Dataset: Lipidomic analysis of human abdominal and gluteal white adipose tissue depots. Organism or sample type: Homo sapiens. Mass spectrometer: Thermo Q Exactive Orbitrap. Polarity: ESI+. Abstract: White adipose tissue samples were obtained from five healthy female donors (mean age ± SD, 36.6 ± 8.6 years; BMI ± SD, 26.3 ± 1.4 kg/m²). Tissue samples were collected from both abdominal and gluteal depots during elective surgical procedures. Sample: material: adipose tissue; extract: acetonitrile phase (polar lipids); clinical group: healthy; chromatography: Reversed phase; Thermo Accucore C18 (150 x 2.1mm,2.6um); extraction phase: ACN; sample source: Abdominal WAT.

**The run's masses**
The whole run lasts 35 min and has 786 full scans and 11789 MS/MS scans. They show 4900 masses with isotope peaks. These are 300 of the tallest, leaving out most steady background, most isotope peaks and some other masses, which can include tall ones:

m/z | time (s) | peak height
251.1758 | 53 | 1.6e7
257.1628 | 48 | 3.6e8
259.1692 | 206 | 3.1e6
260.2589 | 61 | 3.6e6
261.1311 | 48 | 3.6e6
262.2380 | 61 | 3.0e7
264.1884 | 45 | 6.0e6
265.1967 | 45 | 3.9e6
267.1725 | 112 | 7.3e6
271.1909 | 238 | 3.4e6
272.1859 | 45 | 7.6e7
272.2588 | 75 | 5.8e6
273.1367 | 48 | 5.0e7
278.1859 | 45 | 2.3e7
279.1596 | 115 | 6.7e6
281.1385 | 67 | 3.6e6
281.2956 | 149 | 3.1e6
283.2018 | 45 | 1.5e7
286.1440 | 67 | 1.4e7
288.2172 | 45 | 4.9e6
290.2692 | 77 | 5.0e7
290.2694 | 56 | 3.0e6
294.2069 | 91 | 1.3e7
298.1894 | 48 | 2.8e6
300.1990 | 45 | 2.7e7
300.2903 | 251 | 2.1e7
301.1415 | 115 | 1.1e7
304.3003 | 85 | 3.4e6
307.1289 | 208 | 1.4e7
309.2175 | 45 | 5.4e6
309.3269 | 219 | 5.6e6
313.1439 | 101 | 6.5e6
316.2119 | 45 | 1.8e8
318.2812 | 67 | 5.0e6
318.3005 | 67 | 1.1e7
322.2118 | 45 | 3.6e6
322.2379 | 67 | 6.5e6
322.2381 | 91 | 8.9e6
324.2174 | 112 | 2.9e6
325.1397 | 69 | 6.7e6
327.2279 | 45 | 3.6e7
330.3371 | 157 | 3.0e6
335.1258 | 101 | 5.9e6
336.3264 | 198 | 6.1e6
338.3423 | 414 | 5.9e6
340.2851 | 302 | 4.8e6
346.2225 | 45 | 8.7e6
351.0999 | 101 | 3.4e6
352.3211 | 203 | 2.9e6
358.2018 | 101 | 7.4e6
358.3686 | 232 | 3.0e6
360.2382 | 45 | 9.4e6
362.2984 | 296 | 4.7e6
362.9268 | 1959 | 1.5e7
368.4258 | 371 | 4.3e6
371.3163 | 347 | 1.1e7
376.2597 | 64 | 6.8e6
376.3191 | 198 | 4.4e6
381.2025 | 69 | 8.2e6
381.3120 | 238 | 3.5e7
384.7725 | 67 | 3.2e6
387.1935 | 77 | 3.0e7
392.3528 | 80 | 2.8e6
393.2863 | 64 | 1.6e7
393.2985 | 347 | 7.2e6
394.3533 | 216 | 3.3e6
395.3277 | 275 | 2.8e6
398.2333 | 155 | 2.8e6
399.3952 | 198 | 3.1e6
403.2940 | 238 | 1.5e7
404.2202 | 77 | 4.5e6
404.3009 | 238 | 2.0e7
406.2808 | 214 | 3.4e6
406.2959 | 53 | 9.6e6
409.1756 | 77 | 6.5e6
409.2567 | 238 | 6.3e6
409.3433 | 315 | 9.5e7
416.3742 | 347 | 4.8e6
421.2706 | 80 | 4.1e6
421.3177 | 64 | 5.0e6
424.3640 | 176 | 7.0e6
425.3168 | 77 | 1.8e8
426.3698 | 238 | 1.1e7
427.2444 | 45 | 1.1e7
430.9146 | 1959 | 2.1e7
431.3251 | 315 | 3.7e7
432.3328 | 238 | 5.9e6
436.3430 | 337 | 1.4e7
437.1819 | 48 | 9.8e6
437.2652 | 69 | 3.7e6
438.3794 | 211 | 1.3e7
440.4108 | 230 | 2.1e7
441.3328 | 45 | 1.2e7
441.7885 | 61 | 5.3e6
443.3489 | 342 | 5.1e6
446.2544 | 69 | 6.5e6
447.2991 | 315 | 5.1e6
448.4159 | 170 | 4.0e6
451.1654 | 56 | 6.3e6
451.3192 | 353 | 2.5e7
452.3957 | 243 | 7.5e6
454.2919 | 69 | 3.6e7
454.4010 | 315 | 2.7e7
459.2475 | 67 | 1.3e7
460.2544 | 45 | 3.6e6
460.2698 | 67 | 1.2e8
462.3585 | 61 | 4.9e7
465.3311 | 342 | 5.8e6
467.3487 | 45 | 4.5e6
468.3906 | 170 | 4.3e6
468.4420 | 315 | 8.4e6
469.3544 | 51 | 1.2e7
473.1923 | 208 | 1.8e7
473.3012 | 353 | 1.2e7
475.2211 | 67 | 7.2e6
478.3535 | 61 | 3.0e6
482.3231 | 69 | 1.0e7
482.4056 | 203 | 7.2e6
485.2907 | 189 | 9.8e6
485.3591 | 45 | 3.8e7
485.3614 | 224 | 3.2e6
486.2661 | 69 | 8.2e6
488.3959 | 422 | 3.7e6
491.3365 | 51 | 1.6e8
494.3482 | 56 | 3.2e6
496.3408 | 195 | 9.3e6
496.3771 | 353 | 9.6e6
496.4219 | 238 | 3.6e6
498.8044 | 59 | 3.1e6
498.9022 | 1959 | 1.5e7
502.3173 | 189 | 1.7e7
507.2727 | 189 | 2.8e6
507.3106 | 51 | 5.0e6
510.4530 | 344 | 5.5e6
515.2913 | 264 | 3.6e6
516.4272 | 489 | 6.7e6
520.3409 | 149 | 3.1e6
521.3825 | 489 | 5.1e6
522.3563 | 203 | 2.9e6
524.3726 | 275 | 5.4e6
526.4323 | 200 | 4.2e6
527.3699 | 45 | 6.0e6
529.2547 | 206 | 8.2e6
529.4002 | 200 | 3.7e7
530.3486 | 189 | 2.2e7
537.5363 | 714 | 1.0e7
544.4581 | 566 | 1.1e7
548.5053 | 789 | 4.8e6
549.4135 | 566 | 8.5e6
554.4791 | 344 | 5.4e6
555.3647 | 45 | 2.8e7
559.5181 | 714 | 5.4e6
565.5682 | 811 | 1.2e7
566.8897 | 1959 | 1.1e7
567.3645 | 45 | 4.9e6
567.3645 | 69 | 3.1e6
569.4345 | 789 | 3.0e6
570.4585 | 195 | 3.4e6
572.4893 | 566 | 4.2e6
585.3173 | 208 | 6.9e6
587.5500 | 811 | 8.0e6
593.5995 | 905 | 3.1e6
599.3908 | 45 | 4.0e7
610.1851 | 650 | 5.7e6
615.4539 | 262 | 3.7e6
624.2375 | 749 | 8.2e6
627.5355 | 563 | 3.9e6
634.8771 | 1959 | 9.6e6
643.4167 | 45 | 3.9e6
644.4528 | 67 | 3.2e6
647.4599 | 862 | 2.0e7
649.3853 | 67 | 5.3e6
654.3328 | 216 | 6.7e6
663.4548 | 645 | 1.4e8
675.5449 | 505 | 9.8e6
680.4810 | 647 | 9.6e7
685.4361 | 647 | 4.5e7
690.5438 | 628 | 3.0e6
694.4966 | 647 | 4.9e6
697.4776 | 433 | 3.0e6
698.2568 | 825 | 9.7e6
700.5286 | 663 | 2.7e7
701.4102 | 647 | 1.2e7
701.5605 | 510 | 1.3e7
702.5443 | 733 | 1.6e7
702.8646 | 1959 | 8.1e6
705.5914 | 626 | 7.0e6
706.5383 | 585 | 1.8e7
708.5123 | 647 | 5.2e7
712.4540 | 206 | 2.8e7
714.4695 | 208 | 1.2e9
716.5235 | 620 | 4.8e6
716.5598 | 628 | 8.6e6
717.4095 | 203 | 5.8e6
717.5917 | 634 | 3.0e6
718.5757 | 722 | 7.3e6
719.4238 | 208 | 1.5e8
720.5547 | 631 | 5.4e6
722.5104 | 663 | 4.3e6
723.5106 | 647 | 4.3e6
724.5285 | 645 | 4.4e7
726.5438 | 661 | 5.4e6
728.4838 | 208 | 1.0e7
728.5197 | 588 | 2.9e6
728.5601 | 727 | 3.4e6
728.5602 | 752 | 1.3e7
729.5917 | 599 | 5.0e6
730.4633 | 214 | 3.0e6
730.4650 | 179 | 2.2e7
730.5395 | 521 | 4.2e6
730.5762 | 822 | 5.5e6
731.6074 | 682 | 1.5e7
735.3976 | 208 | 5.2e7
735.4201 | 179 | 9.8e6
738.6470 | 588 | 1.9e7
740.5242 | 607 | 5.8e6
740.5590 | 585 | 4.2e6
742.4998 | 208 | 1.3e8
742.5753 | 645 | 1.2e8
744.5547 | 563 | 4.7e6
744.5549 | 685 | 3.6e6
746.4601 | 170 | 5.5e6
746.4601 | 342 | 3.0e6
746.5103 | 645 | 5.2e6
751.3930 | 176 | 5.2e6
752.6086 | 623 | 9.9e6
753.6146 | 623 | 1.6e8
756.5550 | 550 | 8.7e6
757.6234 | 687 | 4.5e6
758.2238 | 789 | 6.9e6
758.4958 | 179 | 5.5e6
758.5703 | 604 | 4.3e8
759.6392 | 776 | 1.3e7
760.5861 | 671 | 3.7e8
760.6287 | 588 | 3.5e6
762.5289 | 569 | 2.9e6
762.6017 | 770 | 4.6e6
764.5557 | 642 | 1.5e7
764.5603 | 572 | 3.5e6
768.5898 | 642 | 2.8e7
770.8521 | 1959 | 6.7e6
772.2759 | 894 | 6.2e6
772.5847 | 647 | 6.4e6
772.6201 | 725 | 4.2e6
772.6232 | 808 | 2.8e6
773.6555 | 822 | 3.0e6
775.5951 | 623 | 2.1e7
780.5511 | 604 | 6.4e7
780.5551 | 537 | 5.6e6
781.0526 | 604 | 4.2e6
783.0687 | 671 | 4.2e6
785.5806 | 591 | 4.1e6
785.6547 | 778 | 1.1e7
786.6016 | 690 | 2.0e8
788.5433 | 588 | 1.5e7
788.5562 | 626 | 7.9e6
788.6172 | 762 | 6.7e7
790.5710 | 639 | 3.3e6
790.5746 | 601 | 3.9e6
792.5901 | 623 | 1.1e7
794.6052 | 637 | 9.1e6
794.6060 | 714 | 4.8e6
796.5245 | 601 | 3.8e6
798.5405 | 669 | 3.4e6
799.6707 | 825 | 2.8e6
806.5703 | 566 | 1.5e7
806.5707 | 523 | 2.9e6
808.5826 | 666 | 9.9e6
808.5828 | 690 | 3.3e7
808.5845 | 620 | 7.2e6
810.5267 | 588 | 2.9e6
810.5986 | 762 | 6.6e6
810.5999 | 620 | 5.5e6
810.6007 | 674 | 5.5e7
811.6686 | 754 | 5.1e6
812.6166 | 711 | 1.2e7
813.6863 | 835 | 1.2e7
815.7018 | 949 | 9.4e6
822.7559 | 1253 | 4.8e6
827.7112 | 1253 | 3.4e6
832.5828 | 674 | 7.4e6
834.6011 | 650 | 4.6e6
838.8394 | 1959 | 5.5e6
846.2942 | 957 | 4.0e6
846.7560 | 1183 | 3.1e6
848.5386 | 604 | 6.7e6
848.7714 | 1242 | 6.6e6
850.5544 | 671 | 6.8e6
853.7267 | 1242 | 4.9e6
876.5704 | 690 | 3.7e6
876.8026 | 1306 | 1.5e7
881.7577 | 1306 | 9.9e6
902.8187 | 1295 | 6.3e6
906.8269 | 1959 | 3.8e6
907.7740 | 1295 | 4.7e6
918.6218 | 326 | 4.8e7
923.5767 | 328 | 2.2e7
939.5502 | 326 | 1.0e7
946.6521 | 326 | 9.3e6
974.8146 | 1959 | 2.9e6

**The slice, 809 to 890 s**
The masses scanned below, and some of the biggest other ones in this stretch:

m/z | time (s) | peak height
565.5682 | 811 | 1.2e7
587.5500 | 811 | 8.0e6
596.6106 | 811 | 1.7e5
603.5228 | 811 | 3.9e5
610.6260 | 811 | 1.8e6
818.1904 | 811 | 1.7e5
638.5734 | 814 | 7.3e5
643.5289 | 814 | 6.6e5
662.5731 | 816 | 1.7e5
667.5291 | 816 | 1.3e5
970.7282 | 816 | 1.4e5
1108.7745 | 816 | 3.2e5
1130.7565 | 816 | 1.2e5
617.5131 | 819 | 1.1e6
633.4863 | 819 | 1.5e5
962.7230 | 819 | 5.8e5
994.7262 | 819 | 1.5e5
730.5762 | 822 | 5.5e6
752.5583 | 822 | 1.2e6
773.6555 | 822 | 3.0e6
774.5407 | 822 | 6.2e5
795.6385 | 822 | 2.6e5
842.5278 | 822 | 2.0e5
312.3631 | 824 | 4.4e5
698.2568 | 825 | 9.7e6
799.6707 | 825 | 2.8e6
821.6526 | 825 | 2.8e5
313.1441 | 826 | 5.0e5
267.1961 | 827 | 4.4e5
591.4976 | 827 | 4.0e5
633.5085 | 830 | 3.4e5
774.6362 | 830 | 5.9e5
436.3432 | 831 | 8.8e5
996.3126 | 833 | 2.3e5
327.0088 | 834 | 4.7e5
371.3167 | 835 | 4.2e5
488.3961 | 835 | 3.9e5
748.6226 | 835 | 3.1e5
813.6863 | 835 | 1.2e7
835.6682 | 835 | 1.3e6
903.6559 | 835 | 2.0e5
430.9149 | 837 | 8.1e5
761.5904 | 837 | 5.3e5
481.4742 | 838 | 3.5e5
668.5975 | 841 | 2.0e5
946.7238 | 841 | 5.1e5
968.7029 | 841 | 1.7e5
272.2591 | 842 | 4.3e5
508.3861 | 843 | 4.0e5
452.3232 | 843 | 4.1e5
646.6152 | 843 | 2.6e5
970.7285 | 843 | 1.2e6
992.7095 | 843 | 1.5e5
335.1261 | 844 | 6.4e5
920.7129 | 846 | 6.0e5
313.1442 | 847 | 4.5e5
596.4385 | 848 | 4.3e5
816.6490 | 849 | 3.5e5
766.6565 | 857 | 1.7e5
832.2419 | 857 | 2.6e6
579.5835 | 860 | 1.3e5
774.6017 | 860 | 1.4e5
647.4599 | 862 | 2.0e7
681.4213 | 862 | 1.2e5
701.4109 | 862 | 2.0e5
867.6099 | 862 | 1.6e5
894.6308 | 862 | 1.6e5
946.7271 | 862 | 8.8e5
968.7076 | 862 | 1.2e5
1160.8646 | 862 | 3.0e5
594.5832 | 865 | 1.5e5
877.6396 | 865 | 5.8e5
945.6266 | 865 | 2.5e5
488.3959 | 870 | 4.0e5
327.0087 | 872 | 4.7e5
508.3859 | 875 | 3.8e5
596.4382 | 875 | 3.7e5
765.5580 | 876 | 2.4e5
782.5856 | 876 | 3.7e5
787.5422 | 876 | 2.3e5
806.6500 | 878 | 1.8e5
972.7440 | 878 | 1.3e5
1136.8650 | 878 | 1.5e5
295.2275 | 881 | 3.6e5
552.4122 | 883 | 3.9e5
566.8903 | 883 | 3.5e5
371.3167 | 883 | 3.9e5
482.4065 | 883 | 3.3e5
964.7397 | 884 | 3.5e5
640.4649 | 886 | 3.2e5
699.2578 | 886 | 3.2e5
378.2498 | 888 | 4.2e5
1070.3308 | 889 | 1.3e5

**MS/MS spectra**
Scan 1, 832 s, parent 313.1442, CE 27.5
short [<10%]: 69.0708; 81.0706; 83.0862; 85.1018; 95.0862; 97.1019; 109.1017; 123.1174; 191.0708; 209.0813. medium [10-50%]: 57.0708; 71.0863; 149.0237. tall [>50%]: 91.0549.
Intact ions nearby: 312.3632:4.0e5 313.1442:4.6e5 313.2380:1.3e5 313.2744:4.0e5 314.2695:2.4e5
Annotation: [M+H]+ of C19H20O4; probably Benzyl butyl phthalate, CCCCOC(=O)c1ccccc1C(=O)OCc1ccccc1 or a near isomer. (p = 0.86) Likely class: Benzene and substituted derivatives. The spectrum may be mixed.
Fragment ions:
57.0708 C4H9+
69.0708 C5H9+
71.0863 C5H11+
81.0706 C6H9+
83.0862 C6H11+
85.1018 C6H13+
91.0549 C7H7+
95.0862 C7H11+
97.1019 C7H13+
109.1017 C8H13+
123.1174 C9H15+
149.0237 C8H5O3+
191.0708 C11H11O3+
209.0813 C11H13O4+

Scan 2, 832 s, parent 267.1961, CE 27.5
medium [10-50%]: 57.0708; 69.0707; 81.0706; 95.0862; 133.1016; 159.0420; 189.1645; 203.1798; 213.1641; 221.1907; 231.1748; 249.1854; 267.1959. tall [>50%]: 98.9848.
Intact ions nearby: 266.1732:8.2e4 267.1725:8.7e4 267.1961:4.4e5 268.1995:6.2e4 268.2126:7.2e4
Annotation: Ion formula C16H27O3+; adduct and structure open. (p = 0.96).
Fragment ions:
57.0708 C4H9+
69.0707 C5H9+
81.0706 C6H9+
95.0862 C7H11+
133.1016 C10H13+
189.1645 C14H21+ (loss of C2H6O3)
203.1798 C15H23+ (loss of CH2O2 + H2O)
213.1641 C16H21+ (loss of 3 H2O)
221.1907 C15H25O+ (loss of CH2O2)
231.1748 C16H23O+ (loss of 2 H2O)
249.1854 C16H25O2+ (loss of H2O)
267.1959 C16H27O3+ (precursor)

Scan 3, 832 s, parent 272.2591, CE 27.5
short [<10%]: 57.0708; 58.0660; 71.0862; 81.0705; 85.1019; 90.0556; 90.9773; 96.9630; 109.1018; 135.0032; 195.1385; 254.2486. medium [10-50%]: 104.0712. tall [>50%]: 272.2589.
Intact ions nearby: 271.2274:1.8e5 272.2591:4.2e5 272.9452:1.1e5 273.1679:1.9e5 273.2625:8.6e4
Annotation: Tentatively 2-(Dodecyldimethylammonio)acetate, CCCCCCCCCCCC[N+](C)(C)CC(=O)[O-] or a related isomer (C16H33NO2, [M+H]+). (p = 0.69).
Fragment ions:
57.0708 C4H9+
58.0660 C3H8N+
71.0862 C5H11+
81.0705 C6H9+
85.1019 C6H13+
90.0556 C3H8NO2+
104.0712 C4H10NO2+
109.1018 C8H13+
254.2486 C16H32NO+ (loss of H2O)
272.2589 C16H34NO2+ (precursor)

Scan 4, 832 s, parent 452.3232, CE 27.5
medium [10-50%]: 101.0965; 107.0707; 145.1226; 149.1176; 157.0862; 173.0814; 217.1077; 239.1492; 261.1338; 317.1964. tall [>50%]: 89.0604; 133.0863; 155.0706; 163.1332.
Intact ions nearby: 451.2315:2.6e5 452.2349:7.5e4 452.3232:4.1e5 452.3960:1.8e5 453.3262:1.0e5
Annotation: Likely Bis[2-(2-butoxyethoxy)ethyl] hexandioate, CCCCOCCOCCOC(=O)CCCCC(=O)OCCOCCOCCCC (C22H42O8, [M+NH4]+). (p = 0.72).
Fragment ions:
89.0604 C4H9O2+
101.0965 C6H13O+
107.0707 C4H11O3+
133.0863 C6H13O3+
145.1226 C8H17O2+
149.1176 C7H17O3+
155.0706 C8H11O3+
157.0862 C8H13O3+
163.1332 C8H19O3+
173.0814 C8H13O4+
217.1077 C10H17O5+
239.1492 C10H23O6+
Chance of each structure for C22H42O8 [M+NH4]+:
Bis[2-(2-butoxyethoxy)ethyl] hexandioate, CCCCOCCOCCOC(=O)CCCCC(=O)OCCOCCOCCCC, p=0.72
none of these, p=0.28

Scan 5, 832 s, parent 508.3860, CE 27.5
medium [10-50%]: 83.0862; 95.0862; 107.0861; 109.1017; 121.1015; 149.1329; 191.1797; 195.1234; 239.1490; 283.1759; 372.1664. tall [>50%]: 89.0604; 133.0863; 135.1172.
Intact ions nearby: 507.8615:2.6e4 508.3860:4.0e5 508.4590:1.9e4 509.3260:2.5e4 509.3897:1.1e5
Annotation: Likely formula C26H50O8 ([M+NH4]+, ion C26H54NO8+). (p = 0.77).
Fragment ions:
83.0862 C6H11+
89.0604 C4H9O2+
95.0862 C7H11+
107.0861 C8H11+
109.1017 C8H13+
121.1015 C9H13+
133.0863 C6H13O3+
135.1172 C10H15+
149.1329 C11H17+
191.1797 C14H23+
195.1234 C8H19O5+
239.1490 C10H23O6+
283.1759 C12H27O7+

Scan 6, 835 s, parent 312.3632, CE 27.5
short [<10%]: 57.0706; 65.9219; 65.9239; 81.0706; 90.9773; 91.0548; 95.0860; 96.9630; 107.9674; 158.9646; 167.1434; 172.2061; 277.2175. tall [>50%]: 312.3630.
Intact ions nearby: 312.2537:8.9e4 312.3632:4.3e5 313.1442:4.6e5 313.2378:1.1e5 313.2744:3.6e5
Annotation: Ion formula probably C21H46N+. The call may need more than this one scan.

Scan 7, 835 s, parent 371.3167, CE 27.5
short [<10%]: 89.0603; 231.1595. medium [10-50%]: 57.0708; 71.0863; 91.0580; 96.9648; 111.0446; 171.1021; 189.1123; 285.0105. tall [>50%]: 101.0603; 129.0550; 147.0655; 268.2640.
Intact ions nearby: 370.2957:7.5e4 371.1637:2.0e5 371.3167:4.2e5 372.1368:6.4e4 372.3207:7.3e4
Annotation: Tentatively Di(2-ethylhexyl) adipate, CCCCC(CC)COC(=O)CCCCC(=O)OCC(CC)CCCC (C22H42O4, [M+H]+). (p = 0.67) The spectrum may be mixed.
Fragment ions:
57.0708 C4H9+
71.0863 C5H11+
101.0603 C5H9O2+
111.0446 C6H7O2+
129.0550 C6H9O3+
147.0655 C6H11O4+
171.1021 C9H15O3+
189.1123 C9H17O4+
231.1595 C12H23O4+
Chance of each structure for C22H42O4 [M+H]+:
Di(2-ethylhexyl) adipate, CCCCC(CC)COC(=O)CCCCC(=O)OCC(CC)CCCC, p=0.67
Dioctyl adipate, CCCCCCCCOC(=O)CCCCC(=O)OCCCCCCCC, p=0.08
none of these, p=0.25

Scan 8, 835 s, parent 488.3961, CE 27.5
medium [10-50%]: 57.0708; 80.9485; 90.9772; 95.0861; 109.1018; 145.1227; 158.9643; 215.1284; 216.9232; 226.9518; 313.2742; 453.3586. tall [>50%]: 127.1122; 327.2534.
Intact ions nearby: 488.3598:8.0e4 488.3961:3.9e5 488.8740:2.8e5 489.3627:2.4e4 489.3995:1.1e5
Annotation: Ion formula probably C27H54NO6+.
Fragment ions:
57.0708 C4H9+
95.0861 C7H11+
109.1018 C8H13+
127.1122 C8H15O+
145.1227 C8H17O2+
215.1284 C11H19O4+
313.2742 C19H37O3+
327.2534 C19H35O4+
453.3586 C27H49O5+ (loss of H2O + NH3)

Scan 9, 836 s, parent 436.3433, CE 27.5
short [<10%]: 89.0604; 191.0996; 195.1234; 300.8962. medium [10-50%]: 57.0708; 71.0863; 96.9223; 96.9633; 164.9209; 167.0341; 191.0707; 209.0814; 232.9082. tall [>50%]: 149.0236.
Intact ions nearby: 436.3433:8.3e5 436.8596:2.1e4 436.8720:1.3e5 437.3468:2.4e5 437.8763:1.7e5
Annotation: Tentatively Diisononyl phthalate, CC(C)CCCCCCOC(=O)c1ccccc1C(=O)OCCCCCCC(C)C or a related isomer (C26H42O4, [M+NH4]+). (p = 0.68).
Fragment ions:
57.0708 C4H9+
71.0863 C5H11+
149.0236 C8H5O3+
167.0341 C8H7O4+
191.0707 C11H11O3+
209.0814 C11H13O4+
Chance of each structure for C26H42O4 [M+NH4]+:
Diisononyl phthalate, CC(C)CCCCCCOC(=O)c1ccccc1C(=O)OCCCCCCC(C)C, p=0.27
3-O-pentadecyl 1-O-propyl benzene-1,3-dicarboxylate, CCCCCCCCCCCCCCCOC(=O)c1cccc(C(=O)OCCC)c1, p=0.03
Dinonyl phthalate, CCCCCCCCCOC(=O)c1ccccc1C(=O)OCCCCCCCCC, p=0.03
Octyl decyl phthalate, CCCCCCCCCCOC(=O)c1ccccc1C(=O)OCCCCCCCC, p=0.03
none of these, p=0.64

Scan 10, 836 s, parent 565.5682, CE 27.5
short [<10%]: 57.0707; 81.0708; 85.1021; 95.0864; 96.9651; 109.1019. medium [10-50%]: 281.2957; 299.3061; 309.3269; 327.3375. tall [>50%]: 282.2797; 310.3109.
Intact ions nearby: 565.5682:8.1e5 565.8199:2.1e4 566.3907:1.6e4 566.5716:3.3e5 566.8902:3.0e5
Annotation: [M+H]+ of C36H72N2O2; probably N-[2-(hexadecanoylamino)ethyl]octadecanamide, CCCCCCCCCCCCCCCCCC(=O)NCCNC(=O)CCCCCCCCCCCCCCC or a near isomer. (p = 0.73).
Fragment ions:
281.2957 C18H37N2+
282.2797 C18H36NO+
299.3061 C18H39N2O+
309.3269 C20H41N2+
310.3109 C20H40NO+
327.3375 C20H43N2O+

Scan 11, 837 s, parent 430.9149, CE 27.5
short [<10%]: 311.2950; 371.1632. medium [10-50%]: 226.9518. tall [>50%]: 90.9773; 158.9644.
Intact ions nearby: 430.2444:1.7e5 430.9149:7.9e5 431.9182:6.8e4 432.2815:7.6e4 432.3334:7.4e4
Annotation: Reads as salt cluster ion. (p = 0.84)

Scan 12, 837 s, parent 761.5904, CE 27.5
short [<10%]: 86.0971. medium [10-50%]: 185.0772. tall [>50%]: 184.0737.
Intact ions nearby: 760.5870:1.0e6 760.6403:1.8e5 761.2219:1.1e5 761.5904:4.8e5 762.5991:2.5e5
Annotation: Likely the lipid PC 34:1 (C42H82NO8P, [M+H]+). What was isolated is the M+1 isotope of that ion. (p = 0.87)

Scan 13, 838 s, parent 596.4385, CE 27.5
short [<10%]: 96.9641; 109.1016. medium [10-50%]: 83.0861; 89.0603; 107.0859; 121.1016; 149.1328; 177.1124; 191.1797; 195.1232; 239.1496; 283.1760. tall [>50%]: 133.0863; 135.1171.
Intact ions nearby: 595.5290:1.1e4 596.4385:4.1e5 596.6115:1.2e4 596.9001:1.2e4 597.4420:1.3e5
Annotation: Ion formula probably C30H62NO10+. (p = 0.52).
Fragment ions:
83.0861 C6H11+
89.0603 C4H9O2+
107.0859 C8H11+
109.1016 C8H13+
121.1016 C9H13+
133.0863 C6H13O3+
135.1171 C10H15+
149.1328 C11H17+
177.1124 C8H17O4+
191.1797 C14H23+
195.1232 C8H19O5+
239.1496 C10H23O6+
283.1760 C12H27O7+

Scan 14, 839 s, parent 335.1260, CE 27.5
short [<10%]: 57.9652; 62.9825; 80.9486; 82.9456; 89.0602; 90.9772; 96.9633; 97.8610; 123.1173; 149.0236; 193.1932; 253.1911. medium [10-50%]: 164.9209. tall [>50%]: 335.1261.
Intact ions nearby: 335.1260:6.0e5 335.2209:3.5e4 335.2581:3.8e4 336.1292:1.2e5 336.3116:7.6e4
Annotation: Ion formula C19H20NaO4+; adduct and structure open. This ion alone may not settle the call.

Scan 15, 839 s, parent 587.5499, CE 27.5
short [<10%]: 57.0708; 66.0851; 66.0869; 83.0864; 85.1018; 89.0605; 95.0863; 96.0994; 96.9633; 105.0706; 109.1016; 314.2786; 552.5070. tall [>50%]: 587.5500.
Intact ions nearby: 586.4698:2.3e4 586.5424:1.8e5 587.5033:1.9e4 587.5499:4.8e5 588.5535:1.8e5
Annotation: Appears at about the same time as scan 10, and together they fit one molecule, C36H72N2O2, as [M+H]+ there and [M+Na]+ here. The ion is then C36H72N2NaO2+.

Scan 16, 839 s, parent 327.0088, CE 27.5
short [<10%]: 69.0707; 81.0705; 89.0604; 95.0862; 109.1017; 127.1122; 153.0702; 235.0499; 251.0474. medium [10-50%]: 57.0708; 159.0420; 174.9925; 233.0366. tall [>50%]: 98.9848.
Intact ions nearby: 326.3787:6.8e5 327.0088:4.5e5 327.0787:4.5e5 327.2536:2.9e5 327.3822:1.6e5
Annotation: Ion formula probably C9H19Cl3O4P+. The spectrum may be mixed.

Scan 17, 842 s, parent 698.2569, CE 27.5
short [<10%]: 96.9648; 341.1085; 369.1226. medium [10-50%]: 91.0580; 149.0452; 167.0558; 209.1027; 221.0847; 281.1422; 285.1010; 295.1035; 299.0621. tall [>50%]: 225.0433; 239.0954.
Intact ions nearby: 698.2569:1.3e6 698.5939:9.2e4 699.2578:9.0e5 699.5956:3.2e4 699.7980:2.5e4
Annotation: Reads as siloxane background ion. (p = 0.95)

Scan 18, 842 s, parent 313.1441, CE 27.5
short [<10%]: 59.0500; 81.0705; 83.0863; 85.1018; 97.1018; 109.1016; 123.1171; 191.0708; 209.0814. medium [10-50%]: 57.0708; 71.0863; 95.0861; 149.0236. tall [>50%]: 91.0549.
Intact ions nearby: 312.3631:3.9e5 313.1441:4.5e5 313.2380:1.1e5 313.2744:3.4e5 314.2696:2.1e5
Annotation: [M+H]+ of C19H20O4; probably Benzyl butyl phthalate, CCCCOC(=O)c1ccccc1C(=O)OCc1ccccc1 or a near isomer. (p = 0.88) The spectrum may be mixed.
Fragment ions:
57.0708 C4H9+
59.0500 C3H7O+
71.0863 C5H11+
81.0705 C6H9+
83.0863 C6H11+
85.1018 C6H13+
91.0549 C7H7+
95.0861 C7H11+
97.1018 C7H13+
109.1016 C8H13+
149.0236 C8H5O3+
191.0708 C11H11O3+
209.0814 C11H13O4+

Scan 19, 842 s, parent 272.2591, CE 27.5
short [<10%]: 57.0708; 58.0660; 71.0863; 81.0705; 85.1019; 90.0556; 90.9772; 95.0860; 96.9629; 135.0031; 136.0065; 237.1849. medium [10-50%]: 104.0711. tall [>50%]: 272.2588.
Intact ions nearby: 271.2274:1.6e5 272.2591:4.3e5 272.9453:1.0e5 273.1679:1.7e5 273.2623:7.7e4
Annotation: Tentatively 2-(Dodecyldimethylammonio)acetate, CCCCCCCCCCCC[N+](C)(C)CC(=O)[O-] or a related isomer (C16H33NO2, [M+H]+). (p = 0.69).
Fragment ions:
57.0708 C4H9+
58.0660 C3H8N+
71.0863 C5H11+
81.0705 C6H9+
85.1019 C6H13+
90.0556 C3H8NO2+
95.0860 C7H11+
104.0711 C4H10NO2+
272.2588 C16H34NO2+ (precursor)

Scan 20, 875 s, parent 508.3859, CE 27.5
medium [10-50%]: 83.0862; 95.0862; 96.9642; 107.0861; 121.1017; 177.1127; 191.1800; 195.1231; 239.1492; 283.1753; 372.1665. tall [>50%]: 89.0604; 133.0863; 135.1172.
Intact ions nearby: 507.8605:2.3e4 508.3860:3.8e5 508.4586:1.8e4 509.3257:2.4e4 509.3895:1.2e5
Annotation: Likely formula C26H50O8 ([M+NH4]+, ion C26H54NO8+). (p = 0.77).
Fragment ions:
83.0862 C6H11+
89.0604 C4H9O2+
95.0862 C7H11+
107.0861 C8H11+
121.1017 C9H13+
133.0863 C6H13O3+
135.1172 C10H15+
177.1127 C8H17O4+
191.1800 C14H23+
195.1231 C8H19O5+
239.1492 C10H23O6+

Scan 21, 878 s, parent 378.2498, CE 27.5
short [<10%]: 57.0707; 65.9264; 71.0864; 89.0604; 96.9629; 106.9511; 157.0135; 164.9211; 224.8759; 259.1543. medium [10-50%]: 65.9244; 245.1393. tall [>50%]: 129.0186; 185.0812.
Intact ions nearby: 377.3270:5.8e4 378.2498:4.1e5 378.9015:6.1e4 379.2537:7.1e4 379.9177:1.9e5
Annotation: Likely Tributyl citrate, CCCCOC(=O)CC(O)(CC(=O)OCCCC)C(=O)OCCCC (C18H32O7, [M+NH4]+). (p = 0.71).
Fragment ions:
57.0707 C4H9+
71.0864 C5H11+
89.0604 C4H9O2+
129.0186 C5H5O4+
157.0135 C6H5O5+
185.0812 C9H13O4+
245.1393 C12H21O5+
259.1543 C13H23O5+
Chance of each structure for C18H32O7 [M+NH4]+:
Tributyl citrate, CCCCOC(=O)CC(O)(CC(=O)OCCCC)C(=O)OCCCC, p=0.71
tris(2-methylpropyl) 2-hydroxypropane-1,2,3-tricarboxylate, CC(C)COC(=O)CC(O)(CC(=O)OCC(C)C)C(=O)OCC(C)C, p=0.05
dibutyl 2-(1-butylperoxyethenyl)-2-hydroxybutanedioate, C=C(OOCCCC)C(O)(CC(=O)OCCCC)C(=O)OCCCC, p=0.03
none of these, p=0.21

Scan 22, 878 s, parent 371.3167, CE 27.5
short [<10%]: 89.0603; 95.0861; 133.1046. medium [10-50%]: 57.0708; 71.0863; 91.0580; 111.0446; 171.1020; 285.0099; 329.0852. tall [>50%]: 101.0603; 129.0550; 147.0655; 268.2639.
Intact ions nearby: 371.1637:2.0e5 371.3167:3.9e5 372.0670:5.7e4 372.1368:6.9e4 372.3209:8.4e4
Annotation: Tentatively Di(2-ethylhexyl) adipate, CCCCC(CC)COC(=O)CCCCC(=O)OCC(CC)CCCC (C22H42O4, [M+H]+). (p = 0.67) The spectrum may be mixed.
Fragment ions:
57.0708 C4H9+
71.0863 C5H11+
95.0861 C7H11+
101.0603 C5H9O2+
111.0446 C6H7O2+
129.0550 C6H9O3+
147.0655 C6H11O4+
171.1020 C9H15O3+
Chance of each structure for C22H42O4 [M+H]+:
Di(2-ethylhexyl) adipate, CCCCC(CC)COC(=O)CCCCC(=O)OCC(CC)CCCC, p=0.67
Dioctyl adipate, CCCCCCCCOC(=O)CCCCC(=O)OCCCCCCCC, p=0.08
none of these, p=0.25

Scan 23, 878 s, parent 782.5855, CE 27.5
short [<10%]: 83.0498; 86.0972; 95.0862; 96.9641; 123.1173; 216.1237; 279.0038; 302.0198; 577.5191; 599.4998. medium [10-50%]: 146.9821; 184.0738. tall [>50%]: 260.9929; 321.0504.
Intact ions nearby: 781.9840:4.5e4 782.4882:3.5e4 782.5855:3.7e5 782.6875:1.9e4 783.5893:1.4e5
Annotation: Small ions: 123.1173 C9H15+, 95.0862 C7H11+, 86.0972 C5H12N+, 83.0498 C5H7O+.

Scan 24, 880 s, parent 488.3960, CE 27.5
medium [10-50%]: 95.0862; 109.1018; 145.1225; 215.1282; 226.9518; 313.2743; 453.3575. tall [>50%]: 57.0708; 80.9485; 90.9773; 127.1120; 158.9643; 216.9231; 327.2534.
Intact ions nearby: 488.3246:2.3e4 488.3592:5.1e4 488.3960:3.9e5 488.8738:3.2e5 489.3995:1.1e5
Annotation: Ion formula probably C27H54NO6+. The spectrum may be mixed.
Fragment ions:
57.0708 C4H9+
95.0862 C7H11+
109.1018 C8H13+
127.1120 C8H15O+
145.1225 C8H17O2+
215.1282 C11H19O4+
313.2743 C19H37O3+
327.2534 C19H35O4+

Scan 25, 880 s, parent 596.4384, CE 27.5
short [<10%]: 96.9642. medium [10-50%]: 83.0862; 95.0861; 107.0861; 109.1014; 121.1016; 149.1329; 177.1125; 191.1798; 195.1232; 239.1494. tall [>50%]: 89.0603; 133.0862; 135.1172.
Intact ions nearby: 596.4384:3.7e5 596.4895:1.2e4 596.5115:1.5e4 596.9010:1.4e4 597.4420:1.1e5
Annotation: Ion formula probably C30H62NO10+. (p = 0.52).
Fragment ions:
83.0862 C6H11+
89.0603 C4H9O2+
95.0861 C7H11+
107.0861 C8H11+
109.1014 C8H13+
121.1016 C9H13+
133.0862 C6H13O3+
135.1172 C10H15+
149.1329 C11H17+
177.1125 C8H17O4+
191.1798 C14H23+
195.1232 C8H19O5+
239.1494 C10H23O6+

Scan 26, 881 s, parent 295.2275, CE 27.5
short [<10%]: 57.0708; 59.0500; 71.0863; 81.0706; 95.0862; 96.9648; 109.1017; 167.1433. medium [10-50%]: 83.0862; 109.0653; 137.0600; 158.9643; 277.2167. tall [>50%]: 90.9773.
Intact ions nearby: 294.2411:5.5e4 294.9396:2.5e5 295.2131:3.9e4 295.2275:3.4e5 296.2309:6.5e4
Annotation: Likely formula C18H30O3 ([M+H]+, ion C18H31O3+). Some main peaks are unassigned, so the spectrum may be mixed. The spectrum may be mixed.

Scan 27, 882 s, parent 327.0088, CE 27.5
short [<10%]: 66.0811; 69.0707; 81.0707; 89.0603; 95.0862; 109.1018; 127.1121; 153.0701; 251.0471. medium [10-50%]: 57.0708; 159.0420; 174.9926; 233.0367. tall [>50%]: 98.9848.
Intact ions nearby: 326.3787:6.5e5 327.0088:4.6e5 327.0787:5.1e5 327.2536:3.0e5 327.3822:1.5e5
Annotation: Ion formula probably C9H19Cl3O4P+. The spectrum may be mixed.

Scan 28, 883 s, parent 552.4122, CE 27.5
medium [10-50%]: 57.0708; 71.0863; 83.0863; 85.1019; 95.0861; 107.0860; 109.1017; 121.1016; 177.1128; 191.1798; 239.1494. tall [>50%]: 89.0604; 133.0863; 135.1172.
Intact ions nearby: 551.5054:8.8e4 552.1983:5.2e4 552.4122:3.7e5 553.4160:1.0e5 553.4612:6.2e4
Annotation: Ion formula probably C28H58NO9+. (p = 0.64).
Fragment ions:
57.0708 C4H9+
71.0863 C5H11+
83.0863 C6H11+
85.1019 C6H13+
89.0604 C4H9O2+
95.0861 C7H11+
107.0860 C8H11+
109.1017 C8H13+
121.1016 C9H13+
133.0863 C6H13O3+
135.1172 C10H15+
177.1128 C8H17O4+
191.1798 C14H23+
239.1494 C10H23O6+

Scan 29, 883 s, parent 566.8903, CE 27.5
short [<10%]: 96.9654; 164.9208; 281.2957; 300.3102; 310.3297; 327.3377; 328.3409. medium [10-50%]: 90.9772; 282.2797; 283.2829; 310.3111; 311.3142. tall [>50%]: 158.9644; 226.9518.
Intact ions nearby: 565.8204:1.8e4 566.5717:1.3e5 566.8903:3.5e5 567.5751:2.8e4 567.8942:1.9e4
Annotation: Reads as salt cluster ion. (p = 0.82)

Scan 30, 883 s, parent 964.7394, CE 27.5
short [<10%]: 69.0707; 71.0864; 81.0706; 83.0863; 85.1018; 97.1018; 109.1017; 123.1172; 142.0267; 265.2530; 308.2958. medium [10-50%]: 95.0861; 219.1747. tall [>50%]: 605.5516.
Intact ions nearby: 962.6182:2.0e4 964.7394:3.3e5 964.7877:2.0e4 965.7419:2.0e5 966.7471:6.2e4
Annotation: Small ions: 109.1017 C8H13+, 97.1018 C7H13+, 95.0861 C7H11+, 83.0863 C6H11+, 81.0706 C6H9+.

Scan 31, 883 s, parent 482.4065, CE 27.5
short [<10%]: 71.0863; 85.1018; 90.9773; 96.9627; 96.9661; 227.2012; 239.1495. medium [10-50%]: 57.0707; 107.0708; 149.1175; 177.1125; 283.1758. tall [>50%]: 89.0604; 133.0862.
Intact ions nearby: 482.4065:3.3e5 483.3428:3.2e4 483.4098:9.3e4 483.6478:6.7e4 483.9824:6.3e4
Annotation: Likely formula C25H52O7 ([M+NH4]+, ion C25H56NO7+). (p = 0.87).
Fragment ions:
57.0707 C4H9+
71.0863 C5H11+
85.1018 C6H13+
107.0708 C4H11O3+
149.1175 C7H17O3+
227.2012 C14H27O2+
239.1495 C10H23O6+
283.1758 C12H27O7+
Chance of each structure for C25H52O7 [M+NH4]+:
CCCCCCCCCCCCCOCCOCCOCCOCCOCCOCCO, p=0.24
CCCCCCCCCCCC(C)OCCOCCOCCOCCOCCOCCO (in silico), p=0.08
none of these, p=0.68

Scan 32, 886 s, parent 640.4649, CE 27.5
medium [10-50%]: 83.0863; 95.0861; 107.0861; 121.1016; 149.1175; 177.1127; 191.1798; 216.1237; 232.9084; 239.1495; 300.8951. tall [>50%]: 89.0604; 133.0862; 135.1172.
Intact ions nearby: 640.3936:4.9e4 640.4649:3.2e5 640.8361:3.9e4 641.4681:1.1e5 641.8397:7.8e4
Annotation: Ion formula probably C32H66NO11+. The call may need more than this one scan. (p = 0.79).
Fragment ions:
83.0863 C6H11+
89.0604 C4H9O2+
95.0861 C7H11+
107.0861 C8H11+
121.1016 C9H13+
133.0862 C6H13O3+
135.1172 C10H15+
149.1175 C7H17O3+
177.1127 C8H17O4+
191.1798 C14H23+
216.1237 C10H18NO4+
239.1495 C10H23O6+

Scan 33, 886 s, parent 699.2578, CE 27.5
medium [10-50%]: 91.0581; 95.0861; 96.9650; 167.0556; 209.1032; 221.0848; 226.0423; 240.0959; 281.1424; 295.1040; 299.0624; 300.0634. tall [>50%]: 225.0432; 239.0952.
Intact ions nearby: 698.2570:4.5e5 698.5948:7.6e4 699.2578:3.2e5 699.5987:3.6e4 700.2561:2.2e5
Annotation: Small ions: 95.0861 C7H11+.

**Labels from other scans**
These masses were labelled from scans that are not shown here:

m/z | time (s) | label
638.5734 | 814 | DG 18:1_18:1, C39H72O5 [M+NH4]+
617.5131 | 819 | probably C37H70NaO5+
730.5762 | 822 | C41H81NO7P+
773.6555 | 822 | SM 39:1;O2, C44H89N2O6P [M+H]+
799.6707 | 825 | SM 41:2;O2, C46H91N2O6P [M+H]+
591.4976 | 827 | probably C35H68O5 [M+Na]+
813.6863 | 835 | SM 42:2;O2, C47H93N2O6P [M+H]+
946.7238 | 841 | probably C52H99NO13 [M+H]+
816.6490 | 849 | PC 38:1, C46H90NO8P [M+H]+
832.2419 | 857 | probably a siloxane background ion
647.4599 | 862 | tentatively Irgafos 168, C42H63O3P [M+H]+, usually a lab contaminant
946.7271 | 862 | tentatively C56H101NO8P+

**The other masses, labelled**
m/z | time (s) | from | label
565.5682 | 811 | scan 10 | likely N-[2-(hexadecanoylamino)ethyl]octadecanamide or an isomer, C36H72N2O2 [M+H]+, usually a lab contaminant
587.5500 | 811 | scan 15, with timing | probably [M+Na]+ of the molecule that gives 565.5682 (likely N-[2-(hexadecanoylamino)ethyl]octadecanamide or an isomer), usually a lab contaminant
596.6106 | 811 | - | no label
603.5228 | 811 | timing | probably [M+K]+ of the molecule that gives 565.5682 (likely N-[2-(hexadecanoylamino)ethyl]octadecanamide or an isomer), usually a lab contaminant
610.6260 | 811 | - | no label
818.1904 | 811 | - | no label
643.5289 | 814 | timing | probably [M+Na]+ of the molecule that gives 638.5734 (DG 18:1_18:1)
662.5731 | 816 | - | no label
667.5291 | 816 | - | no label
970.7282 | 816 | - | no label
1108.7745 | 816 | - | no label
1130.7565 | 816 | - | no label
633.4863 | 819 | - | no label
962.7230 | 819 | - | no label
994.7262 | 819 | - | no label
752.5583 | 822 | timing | probably [M+Na]+ of the molecule that gives 730.5762 (C41H80NO7P)
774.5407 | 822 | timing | probably [M+2Na-H]+ of the molecule that gives 730.5762 (C41H80NO7P)
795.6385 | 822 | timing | probably [M+Na]+ of the molecule that gives 773.6555 (SM 39:1;O2)
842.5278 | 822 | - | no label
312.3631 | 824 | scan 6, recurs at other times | tentatively C21H46N+ (perhaps background, or a peak's tail)
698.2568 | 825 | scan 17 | probably a siloxane background ion
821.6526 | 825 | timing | probably [M+Na]+ of the molecule that gives 799.6707 (SM 41:2;O2)
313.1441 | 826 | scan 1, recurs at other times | likely Benzyl butyl phthalate or an isomer, C19H20O4 [M+H]+ (the spectrum may be mixed), usually a lab contaminant (perhaps background, or a peak's tail)
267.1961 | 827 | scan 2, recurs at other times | C16H27O3+ (perhaps background, or a peak's tail)
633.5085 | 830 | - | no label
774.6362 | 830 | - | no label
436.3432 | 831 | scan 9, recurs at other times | tentatively Diisononyl phthalate or an isomer, C26H42O4 [M+NH4]+, usually a lab contaminant (perhaps background, or a peak's tail)
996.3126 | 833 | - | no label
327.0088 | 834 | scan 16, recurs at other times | tentatively C9H19Cl3O4P+ (the spectrum may be mixed) (perhaps background, or a peak's tail)
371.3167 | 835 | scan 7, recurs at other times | tentatively Di(2-ethylhexyl) adipate, C22H42O4 [M+H]+ (the spectrum may be mixed), usually a lab contaminant (perhaps background, or a peak's tail)
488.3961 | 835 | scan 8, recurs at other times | tentatively C27H54NO6+ (perhaps background, or a peak's tail)
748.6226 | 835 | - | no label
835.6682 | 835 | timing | probably [M+Na]+ of the molecule that gives 813.6863 (SM 42:2;O2)
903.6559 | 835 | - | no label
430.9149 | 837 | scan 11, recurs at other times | probably a salt cluster ion (perhaps background, or a peak's tail)
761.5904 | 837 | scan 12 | perhaps an isotope peak of C42H83NO8P+
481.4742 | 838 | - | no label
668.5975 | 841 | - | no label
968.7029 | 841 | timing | probably [M+Na]+ of the molecule that gives 946.7238 (C52H99NO13)
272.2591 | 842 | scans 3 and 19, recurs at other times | tentatively 2-(Dodecyldimethylammonio)acetate or an isomer, C16H33NO2 [M+H]+, usually a lab contaminant (perhaps background, or a peak's tail)
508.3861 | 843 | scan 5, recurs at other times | probably C26H50O8 [M+NH4]+ (perhaps background, or a peak's tail)
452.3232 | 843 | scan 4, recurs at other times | likely Bis[2-(2-butoxyethoxy)ethyl] hexandioate, C22H42O8 [M+NH4]+, usually a lab contaminant (perhaps background, or a peak's tail)
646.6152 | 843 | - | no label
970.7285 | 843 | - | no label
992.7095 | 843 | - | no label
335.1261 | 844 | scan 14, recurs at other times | probably C19H20NaO4+ (perhaps background, or a peak's tail)
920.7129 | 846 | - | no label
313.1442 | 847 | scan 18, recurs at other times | likely Benzyl butyl phthalate or an isomer, C19H20O4 [M+H]+ (the spectrum may be mixed), usually a lab contaminant (perhaps background, or a peak's tail)
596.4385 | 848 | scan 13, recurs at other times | tentatively C30H62NO10+ (perhaps background, or a peak's tail)
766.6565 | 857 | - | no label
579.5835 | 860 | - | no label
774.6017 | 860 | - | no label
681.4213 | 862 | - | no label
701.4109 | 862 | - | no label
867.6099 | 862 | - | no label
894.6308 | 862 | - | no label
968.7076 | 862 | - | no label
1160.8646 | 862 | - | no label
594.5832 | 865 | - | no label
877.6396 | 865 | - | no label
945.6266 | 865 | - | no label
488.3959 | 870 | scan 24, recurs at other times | tentatively C27H54NO6+ (the spectrum may be mixed) (perhaps background, or a peak's tail)
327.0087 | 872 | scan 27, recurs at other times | tentatively C9H19Cl3O4P+ (the spectrum may be mixed) (perhaps background, or a peak's tail)
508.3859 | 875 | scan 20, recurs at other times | probably C26H50O8 [M+NH4]+ (perhaps background, or a peak's tail)
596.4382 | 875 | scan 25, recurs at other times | tentatively C30H62NO10+ (perhaps background, or a peak's tail)
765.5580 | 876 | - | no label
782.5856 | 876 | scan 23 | no label
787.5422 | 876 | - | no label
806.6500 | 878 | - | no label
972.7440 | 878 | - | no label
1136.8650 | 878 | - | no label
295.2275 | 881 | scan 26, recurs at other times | probably C18H30O3 [M+H]+ (the spectrum may be mixed) (perhaps background, or a peak's tail)
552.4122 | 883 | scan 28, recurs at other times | tentatively C28H58NO9+ (perhaps background, or a peak's tail)
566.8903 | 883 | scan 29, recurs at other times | probably a salt cluster ion (perhaps background, or a peak's tail)
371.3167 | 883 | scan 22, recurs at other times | tentatively Di(2-ethylhexyl) adipate, C22H42O4 [M+H]+ (the spectrum may be mixed), usually a lab contaminant (perhaps background, or a peak's tail)
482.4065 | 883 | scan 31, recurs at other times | probably C25H52O7 [M+NH4]+ (perhaps background, or a peak's tail)
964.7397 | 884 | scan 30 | no label
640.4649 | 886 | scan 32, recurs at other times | tentatively C32H66NO11+ (perhaps background, or a peak's tail)
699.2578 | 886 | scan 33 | no label
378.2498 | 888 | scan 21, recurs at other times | likely Tributyl citrate, C18H32O7 [M+NH4]+, usually a lab contaminant (perhaps background, or a peak's tail)
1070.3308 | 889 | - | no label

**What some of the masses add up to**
- At 811 s, 3 masses probably come from one molecule, likely N-[2-(hexadecanoylamino)ethyl]octadecanamide or an isomer (C36H72N2O2), usually a lab contaminant: 565.5682 [M+H]+, 587.5500 [M+Na]+ and 603.5228 [M+K]+.
- At 814 s, 2 masses probably come from one molecule, DG 18:1_18:1 (C39H72O5): 638.5734 [M+NH4]+ and 643.5289 [M+Na]+.
- At 822 s, 2 masses probably come from one molecule, SM 39:1;O2 (C44H89N2O6P): 773.6555 [M+H]+ and 795.6385 [M+Na]+.
- At 822 s, 3 masses probably come from one molecule, C41H80NO7P: 730.5762 [M+H]+, 752.5583 [M+Na]+ and 774.5407 [M+2Na-H]+.
- At 825 s, 2 masses probably come from one molecule, SM 41:2;O2 (C46H91N2O6P): 799.6707 [M+H]+ and 821.6526 [M+Na]+.
- At 835 s, 2 masses probably come from one molecule, SM 42:2;O2 (C47H93N2O6P): 813.6863 [M+H]+ and 835.6682 [M+Na]+.
- At 841 s, 2 masses probably come from one molecule, C52H99NO13: 946.7238 [M+H]+ and 968.7029 [M+Na]+.